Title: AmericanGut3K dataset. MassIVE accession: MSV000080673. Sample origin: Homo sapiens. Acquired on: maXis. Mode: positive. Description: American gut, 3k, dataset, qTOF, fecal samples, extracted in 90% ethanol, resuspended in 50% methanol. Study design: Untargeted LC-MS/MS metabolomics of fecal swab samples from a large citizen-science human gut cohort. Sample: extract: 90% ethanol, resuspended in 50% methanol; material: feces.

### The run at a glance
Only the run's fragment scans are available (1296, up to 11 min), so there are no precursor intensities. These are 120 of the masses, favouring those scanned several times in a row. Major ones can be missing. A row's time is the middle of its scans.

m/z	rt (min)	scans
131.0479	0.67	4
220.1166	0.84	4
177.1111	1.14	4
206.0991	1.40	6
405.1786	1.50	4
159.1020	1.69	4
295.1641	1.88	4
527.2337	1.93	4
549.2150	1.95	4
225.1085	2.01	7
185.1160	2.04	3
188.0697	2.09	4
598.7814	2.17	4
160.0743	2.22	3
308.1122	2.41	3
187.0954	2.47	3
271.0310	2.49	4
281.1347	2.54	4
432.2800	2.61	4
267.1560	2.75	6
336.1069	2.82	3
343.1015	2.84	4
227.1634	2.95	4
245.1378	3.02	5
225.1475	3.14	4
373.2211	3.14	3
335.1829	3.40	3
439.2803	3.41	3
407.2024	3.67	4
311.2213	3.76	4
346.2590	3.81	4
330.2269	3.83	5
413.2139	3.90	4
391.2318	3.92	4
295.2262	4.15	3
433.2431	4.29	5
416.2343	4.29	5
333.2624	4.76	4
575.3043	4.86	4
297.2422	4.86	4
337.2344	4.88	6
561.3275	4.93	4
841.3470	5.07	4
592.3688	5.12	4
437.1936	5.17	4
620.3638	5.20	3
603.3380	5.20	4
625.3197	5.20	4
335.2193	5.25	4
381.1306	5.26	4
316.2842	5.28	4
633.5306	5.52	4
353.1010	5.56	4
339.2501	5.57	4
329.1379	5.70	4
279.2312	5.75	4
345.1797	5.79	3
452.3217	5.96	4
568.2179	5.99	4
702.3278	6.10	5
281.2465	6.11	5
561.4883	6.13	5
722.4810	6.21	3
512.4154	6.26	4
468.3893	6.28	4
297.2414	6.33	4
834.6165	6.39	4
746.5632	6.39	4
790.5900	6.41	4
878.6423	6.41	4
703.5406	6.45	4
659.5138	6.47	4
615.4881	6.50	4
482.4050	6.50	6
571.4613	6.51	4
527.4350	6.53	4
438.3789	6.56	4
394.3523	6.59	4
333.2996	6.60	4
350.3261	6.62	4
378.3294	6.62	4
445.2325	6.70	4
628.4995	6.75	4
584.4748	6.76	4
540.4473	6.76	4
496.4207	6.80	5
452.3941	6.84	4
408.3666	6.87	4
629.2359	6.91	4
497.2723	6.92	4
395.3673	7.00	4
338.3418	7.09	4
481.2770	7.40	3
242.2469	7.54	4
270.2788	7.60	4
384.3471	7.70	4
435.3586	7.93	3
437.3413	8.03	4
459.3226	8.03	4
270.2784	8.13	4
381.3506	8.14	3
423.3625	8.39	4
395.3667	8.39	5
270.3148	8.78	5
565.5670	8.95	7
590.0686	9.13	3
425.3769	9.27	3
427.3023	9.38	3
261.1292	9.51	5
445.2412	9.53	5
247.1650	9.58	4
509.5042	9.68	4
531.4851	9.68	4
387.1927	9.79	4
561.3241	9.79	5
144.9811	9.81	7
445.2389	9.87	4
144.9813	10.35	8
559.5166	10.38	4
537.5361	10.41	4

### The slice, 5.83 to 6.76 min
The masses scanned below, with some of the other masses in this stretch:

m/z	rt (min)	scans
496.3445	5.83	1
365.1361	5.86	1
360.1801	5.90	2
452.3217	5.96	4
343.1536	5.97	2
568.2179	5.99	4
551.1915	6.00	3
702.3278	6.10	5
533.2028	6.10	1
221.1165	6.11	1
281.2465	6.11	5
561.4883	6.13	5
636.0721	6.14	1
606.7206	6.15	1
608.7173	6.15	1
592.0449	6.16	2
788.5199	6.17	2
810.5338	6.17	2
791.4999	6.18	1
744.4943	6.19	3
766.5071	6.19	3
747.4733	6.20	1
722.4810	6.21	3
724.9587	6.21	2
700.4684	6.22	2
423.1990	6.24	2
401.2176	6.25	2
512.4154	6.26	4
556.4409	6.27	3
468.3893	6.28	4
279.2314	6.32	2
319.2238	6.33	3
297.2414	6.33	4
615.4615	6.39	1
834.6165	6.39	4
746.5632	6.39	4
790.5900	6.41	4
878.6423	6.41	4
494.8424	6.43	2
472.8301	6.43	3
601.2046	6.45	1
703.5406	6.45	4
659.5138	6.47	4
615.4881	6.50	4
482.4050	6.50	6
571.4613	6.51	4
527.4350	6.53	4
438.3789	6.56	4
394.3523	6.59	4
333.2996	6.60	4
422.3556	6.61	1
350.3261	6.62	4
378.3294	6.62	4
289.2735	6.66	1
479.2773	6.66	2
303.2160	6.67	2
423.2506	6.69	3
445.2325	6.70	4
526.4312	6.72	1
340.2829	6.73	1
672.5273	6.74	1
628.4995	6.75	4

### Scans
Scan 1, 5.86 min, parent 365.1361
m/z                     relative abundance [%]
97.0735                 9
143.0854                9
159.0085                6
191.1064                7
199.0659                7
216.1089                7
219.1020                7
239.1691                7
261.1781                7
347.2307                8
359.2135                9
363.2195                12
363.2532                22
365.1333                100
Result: Composition C20H22NaO5+; not identified further. Another ion of the same compound would help confirm this.

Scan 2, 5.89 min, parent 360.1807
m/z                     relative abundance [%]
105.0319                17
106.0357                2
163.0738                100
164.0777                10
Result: Composition C20H26NO5+; not identified further. Another ion of the same compound would help confirm this.

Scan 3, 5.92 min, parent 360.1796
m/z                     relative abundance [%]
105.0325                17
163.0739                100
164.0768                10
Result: Composition C20H26NO5+; not identified further. Another ion of the same compound would help confirm this.

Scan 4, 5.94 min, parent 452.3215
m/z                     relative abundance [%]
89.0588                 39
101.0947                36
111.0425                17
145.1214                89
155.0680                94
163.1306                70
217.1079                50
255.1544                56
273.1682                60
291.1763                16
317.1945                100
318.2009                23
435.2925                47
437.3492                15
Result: Precursor loses NH3 to 435.2925. Small ions: 89.0588 C4H9O2+. No confident formula. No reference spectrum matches.

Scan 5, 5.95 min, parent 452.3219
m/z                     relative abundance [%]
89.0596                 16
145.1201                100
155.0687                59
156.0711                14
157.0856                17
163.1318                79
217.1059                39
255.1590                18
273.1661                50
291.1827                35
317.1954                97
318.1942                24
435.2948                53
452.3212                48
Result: Precursor loses NH3 to 435.2948. Small ions: 163.1318 C8H19O3+, 89.0596 C4H9O2+. No confident formula. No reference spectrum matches.

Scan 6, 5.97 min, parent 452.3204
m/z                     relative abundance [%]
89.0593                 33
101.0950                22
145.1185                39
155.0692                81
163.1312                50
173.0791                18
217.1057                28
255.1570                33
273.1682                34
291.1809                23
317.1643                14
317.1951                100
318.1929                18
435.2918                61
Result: Precursor loses NH3 to 435.2918. Small ions: 89.0593 C4H9O2+. No confident formula. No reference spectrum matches.

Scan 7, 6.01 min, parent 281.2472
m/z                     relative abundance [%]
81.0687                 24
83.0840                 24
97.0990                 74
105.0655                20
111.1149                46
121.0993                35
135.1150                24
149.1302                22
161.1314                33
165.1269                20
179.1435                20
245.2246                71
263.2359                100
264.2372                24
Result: Composition C18H33O2+; not identified further. Much of the strong signal is not assigned to this ion.

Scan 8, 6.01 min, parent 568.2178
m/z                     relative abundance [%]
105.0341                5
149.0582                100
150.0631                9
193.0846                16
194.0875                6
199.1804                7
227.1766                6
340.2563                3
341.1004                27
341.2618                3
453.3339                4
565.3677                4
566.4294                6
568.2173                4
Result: Composition C30H34NO10+; not identified further. Another ion of the same compound would help confirm this. Much of the strong signal is not assigned to this ion.

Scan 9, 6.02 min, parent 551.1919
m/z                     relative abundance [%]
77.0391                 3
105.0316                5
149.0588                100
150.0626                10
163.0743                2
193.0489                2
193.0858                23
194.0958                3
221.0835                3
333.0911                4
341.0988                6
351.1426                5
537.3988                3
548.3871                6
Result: Ion formula probably C30H31O10+. Another ion of the same compound would help confirm this. Estimated probability 0.87.
Annotated peaks:
351.1426: C18H23O7+
193.0858: C11H13O3+
149.0588: C9H9O2+

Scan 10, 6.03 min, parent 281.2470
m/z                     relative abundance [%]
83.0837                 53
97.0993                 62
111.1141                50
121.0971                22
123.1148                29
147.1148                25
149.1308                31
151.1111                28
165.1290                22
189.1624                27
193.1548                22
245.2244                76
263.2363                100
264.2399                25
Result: Composition C18H33O2+; not identified further. A better scan would help confirm this. Much of the strong signal is not assigned to this ion.

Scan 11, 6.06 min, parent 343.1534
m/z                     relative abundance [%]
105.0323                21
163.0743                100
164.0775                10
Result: Tentatively Di(propylene glycol) dibenzoate, CC(COCC(C)OC(=O)c1ccccc1)OC(=O)c1ccccc1 (C20H22O5, [M+H]+). Estimated probability 0.61.
Annotated peaks:
163.0743: C10H11O2+ (C10H12O3 lost)
105.0323: C7H5O+
Possible structures for C20H22O5 [M+H]+ (probability):
Di(propylene glycol) dibenzoate, CC(COCC(C)OC(=O)c1ccccc1)OC(=O)c1ccccc1 61%
2-(2-benzoyloxypropoxy)propyl benzoate, CC(COC(=O)c1ccccc1)OCC(C)OC(=O)c1ccccc1 11%
3-(3-benzoyloxypropoxy)propyl benzoate, O=C(OCCCOCCCOC(=O)c1ccccc1)c1ccccc1 10%
2-(1-benzoyloxypropan-2-yloxy)propyl benzoate, CC(COC(=O)c1ccccc1)OC(C)COC(=O)c1ccccc1 9%
none of these 9%

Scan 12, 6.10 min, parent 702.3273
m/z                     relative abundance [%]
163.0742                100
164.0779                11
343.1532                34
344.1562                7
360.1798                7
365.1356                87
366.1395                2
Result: Tentatively Di(propylene glycol) dibenzoate, CC(COCC(C)OC(=O)c1ccccc1)OC(=O)c1ccccc1 (C20H22O5, [2M+NH4]+). Another ion of the same compound would help confirm this. Estimated probability 0.56.
Annotated peaks:
365.1356: C22H21O5+
360.1798: C20H26NO5+
343.1532: C20H23O5+
163.0742: C10H11O2+

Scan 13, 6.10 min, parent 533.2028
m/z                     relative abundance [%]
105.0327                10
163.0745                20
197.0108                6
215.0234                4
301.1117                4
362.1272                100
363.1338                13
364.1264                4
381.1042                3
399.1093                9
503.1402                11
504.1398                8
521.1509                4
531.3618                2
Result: Ion formula probably C26H26FN8O4+. This spectrum alone may not be enough to confirm it. Estimated probability 0.65.
Annotated peaks:
301.1117: C20H14FN2+
163.0745: C10H11O2+
105.0327: C7H5O+
Possible structures for C26H25FN8O4 [M+H]+ (probability):
C#CCN(Cc1cc2c(=O)[nH]c(C)nc2cc1C)c1ccc(C(=O)NC(CCc2nn[nH]n2)C(=O)O)c(F)c1 43%
none of these 57%

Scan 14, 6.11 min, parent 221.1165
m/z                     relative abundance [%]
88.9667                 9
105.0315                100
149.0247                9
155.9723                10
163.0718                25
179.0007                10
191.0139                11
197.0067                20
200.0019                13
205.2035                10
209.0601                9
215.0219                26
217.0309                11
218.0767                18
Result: Ion formula probably C13H17O3+. This spectrum alone may not be enough to confirm it. Much of the strong signal is not assigned to this ion.

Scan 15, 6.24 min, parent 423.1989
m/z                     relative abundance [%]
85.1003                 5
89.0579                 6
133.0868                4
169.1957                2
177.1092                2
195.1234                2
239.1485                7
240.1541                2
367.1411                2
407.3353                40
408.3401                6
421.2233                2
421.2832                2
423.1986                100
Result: Composition C20H32NaO8+; not identified further. Another ion of the same compound would help confirm this.

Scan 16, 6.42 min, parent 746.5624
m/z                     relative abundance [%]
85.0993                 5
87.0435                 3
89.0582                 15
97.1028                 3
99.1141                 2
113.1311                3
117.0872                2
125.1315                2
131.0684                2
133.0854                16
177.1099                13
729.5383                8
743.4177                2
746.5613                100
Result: Composition C37H80NO13+; not identified further. A better scan would help confirm this.

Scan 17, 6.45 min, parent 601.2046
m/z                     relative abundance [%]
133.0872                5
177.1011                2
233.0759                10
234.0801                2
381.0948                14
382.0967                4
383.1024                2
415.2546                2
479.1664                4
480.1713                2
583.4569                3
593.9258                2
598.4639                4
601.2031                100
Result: No confident formula. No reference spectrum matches.

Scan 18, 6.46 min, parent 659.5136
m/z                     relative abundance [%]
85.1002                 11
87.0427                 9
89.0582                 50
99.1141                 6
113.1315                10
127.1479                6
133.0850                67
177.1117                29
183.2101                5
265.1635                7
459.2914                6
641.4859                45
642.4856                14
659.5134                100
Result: Precursor loses NH3 to 642.4856. Small ions: 127.1479 C9H19+, 113.1315 C8H17+, 85.1002 C6H13+. No confident formula. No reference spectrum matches.

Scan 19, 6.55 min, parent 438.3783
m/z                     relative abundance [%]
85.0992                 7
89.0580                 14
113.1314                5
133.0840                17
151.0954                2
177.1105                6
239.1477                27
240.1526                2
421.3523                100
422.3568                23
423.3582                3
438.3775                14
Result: Ion formula probably C23H52NO6+. This spectrum alone may not be enough to confirm it. Estimated probability 0.73.
Annotated peaks:
438.3775: precursor
421.3523: C23H49O6+ (NH3 lost)
239.1477: C10H23O6+ (C13H29N lost)
113.1314: C8H17+
Possible structures for C23H48O6 [M+NH4]+ (probability):
2-[2-[2-[2-(2-tridecoxyethoxy)ethoxy]ethoxy]ethoxy]ethanol, CCCCCCCCCCCCCOCCOCCOCCOCCOCCO 18%
none of these 82%

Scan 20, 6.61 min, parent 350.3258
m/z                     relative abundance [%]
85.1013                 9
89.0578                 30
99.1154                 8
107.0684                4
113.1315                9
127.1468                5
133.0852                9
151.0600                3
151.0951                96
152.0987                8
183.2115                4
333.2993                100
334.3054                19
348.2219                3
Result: Ion formula probably C19H44NO4+. Another ion of the same compound would help confirm this.

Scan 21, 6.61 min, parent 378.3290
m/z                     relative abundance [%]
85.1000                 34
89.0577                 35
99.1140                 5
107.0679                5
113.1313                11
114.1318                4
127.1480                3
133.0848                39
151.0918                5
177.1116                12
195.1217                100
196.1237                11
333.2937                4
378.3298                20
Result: Ion formula probably C21H45O5+. What was isolated is the M+1 isotope of that ion. Estimated probability 0.59.

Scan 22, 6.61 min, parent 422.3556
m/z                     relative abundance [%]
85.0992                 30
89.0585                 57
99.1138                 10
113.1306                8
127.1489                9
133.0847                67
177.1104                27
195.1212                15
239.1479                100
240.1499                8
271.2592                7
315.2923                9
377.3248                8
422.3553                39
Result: Small ions: 127.1489 C9H19+, 89.0585 C4H9O2+. No confident formula. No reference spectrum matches.

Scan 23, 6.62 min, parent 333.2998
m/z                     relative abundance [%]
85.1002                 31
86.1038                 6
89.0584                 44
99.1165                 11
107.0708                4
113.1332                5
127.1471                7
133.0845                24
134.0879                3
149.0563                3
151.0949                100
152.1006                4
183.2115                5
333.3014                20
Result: Composition C19H41O4+; not identified further. A better scan would help confirm this.

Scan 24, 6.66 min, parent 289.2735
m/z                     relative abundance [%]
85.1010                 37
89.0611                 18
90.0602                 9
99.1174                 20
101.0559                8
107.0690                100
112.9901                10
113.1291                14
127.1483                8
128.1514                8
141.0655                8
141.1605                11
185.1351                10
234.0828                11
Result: Ion formula probably C17H37O3+.

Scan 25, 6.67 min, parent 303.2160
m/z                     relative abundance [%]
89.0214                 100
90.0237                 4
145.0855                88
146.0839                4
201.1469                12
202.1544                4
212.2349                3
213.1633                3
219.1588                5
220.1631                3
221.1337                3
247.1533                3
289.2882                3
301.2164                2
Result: Composition C16H31O5+; not identified further. A better scan would help confirm this. Much of the strong signal is not assigned to this ion.

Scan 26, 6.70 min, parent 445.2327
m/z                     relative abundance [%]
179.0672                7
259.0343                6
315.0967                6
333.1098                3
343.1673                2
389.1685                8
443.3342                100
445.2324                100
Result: Ion formula probably C20H39NaO7P+.

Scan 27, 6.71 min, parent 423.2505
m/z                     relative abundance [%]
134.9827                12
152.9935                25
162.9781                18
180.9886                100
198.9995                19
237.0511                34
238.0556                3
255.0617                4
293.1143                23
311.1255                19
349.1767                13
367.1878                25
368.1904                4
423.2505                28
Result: Likely dibutyl 2-dibutoxyphosphorylbutanedioate, CCCCOC(=O)CC(C(=O)OCCCC)P(=O)(OCCCC)OCCCC (C20H39O7P, [M+H]+). Estimated probability 0.76.
Annotated peaks:
423.2505: precursor
367.1878: C16H32O7P+ (C4H8 lost)
349.1767: C16H30O6P+ (C4H10O lost)
311.1255: C12H24O7P+ (C8H16 lost)
293.1143: C12H22O6P+ (C8H18O lost)
255.0617: C8H16O7P+ (C12H24 lost)
237.0511: C8H14O6P+ (C12H26O lost)
198.9995: C4H8O7P+
180.9886: C4H6O6P+
162.9781: C4H4O5P+
152.9935: C3H6O5P+
Possible structures for C20H39O7P [M+H]+ (probability):
dibutyl 2-dibutoxyphosphorylbutanedioate, CCCCOC(=O)CC(C(=O)OCCCC)P(=O)(OCCCC)OCCCC 76%
none of these 24%

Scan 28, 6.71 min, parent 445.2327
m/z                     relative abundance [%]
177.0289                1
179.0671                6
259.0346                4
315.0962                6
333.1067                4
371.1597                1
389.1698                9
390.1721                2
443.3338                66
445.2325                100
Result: Elutes with scan 27, and together they fit one molecule, C20H39O7P, as [M+H]+ there and [M+Na]+ here. So this ion is probably C20H39NaO7P+.

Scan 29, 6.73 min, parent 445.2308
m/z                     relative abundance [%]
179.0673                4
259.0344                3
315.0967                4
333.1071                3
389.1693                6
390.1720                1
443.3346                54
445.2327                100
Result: Elutes with scan 27, and the two masses fit one molecule, C20H39O7P, as [M+H]+ there and [M+Na]+ here. That would make the ion C20H39NaO7P+.

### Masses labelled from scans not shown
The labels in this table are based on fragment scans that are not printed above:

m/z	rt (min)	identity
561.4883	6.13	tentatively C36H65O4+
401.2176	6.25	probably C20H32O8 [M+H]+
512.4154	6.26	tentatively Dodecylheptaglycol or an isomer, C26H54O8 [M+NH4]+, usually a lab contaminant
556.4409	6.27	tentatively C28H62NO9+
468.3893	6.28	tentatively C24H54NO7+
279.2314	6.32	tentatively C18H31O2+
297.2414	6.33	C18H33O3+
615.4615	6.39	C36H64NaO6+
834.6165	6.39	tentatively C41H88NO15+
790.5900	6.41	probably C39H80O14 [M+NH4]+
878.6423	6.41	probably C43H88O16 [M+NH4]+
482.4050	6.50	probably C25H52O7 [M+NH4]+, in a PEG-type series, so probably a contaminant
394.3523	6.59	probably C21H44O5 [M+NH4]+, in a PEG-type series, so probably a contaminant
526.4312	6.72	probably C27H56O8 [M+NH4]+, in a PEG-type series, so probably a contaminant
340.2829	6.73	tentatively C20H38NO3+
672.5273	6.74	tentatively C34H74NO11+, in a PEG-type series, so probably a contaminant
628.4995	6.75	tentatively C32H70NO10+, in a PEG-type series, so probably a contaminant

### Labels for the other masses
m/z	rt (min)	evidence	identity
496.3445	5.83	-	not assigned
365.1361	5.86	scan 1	probably C20H22NaO5+
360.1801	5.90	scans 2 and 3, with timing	probably [M+NH4]+ of the molecule that gives 343.1536 (tentatively Di(propylene glycol) dibenzoate), usually a lab contaminant
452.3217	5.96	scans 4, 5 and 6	not assigned
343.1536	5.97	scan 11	tentatively Di(propylene glycol) dibenzoate, C20H22O5 [M+H]+, usually a lab contaminant
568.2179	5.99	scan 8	probably C30H34NO10+ (the spectrum may be mixed)
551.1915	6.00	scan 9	tentatively C30H31O10+
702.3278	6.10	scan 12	tentatively Di(propylene glycol) dibenzoate, C20H22O5 [2M+NH4]+, usually a lab contaminant
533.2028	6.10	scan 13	tentatively C26H26FN8O4+
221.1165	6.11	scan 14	tentatively C13H17O3+ (the spectrum may be mixed)
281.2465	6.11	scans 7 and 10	probably C18H33O2+ (the spectrum may be mixed)
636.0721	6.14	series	likely a PEG-type polymer or detergent, one of a series 44.026 Da apart in neutral mass
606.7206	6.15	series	likely a PEG-type polymer or detergent, one of a series 44.026 Da apart in neutral mass
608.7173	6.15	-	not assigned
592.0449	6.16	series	likely a PEG-type polymer or detergent, one of a series 44.026 Da apart in neutral mass
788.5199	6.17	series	likely a PEG-type polymer or detergent, one of a series 44.026 Da apart in neutral mass
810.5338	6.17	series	likely a PEG-type polymer or detergent, one of a series 44.026 Da apart in neutral mass
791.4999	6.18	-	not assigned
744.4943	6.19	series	likely a PEG-type polymer or detergent, one of a series 44.026 Da apart in neutral mass
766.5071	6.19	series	likely a PEG-type polymer or detergent, one of a series 44.026 Da apart in neutral mass
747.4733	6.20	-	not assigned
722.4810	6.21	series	likely a PEG-type polymer or detergent, one of a series 44.026 Da apart in neutral mass
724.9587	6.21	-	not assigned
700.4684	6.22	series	likely a PEG-type polymer or detergent, one of a series 44.026 Da apart in neutral mass
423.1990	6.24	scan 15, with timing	probably [M+Na]+ of the molecule that gives 401.2176 (C20H32O8)
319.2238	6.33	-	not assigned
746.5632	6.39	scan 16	probably C37H80NO13+
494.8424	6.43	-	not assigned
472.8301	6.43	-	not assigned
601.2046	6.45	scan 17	not assigned
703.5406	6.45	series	likely a PEG-type polymer or detergent, one of a series 44.026 Da apart in neutral mass
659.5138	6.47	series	likely a PEG-type polymer or detergent, one of a series 44.026 Da apart in neutral mass
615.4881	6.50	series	likely a PEG-type polymer or detergent, one of a series 44.026 Da apart in neutral mass
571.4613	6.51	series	likely a PEG-type polymer or detergent, one of a series 44.026 Da apart in neutral mass
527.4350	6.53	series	likely a PEG-type polymer or detergent, one of a series 44.026 Da apart in neutral mass
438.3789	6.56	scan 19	tentatively C23H52NO6+, in a PEG-type series, so probably a contaminant
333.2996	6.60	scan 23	probably C19H41O4+
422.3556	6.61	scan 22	not assigned
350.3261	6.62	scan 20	tentatively C19H44NO4+, in a PEG-type series, so probably a contaminant
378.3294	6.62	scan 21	perhaps an isotope peak of C21H45O5+
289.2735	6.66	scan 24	tentatively C17H37O3+
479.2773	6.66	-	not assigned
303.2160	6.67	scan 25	probably C16H31O5+ (the spectrum may be mixed)
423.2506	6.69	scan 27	likely dibutyl 2-dibutoxyphosphorylbutanedioate, C20H39O7P [M+H]+, usually a lab contaminant
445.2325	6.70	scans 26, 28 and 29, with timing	probably [M+Na]+ of the molecule that gives 423.2506 (likely dibutyl 2-dibutoxyphosphorylbutanedioate), usually a lab contaminant

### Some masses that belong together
- At 5.97 min, 2 masses probably come from one molecule, tentatively Di(propylene glycol) dibenzoate (C20H22O5), usually a lab contaminant: 343.1536 [M+H]+ and 360.1801 [M+NH4]+.
- At 6.25 min, 2 masses probably come from one molecule, C20H32O8: 401.2176 [M+H]+ and 423.1990 [M+Na]+.
- At 6.69 min, 2 masses probably come from one molecule, likely dibutyl 2-dibutoxyphosphorylbutanedioate (C20H39O7P), usually a lab contaminant: 423.2506 [M+H]+ and 445.2325 [M+Na]+.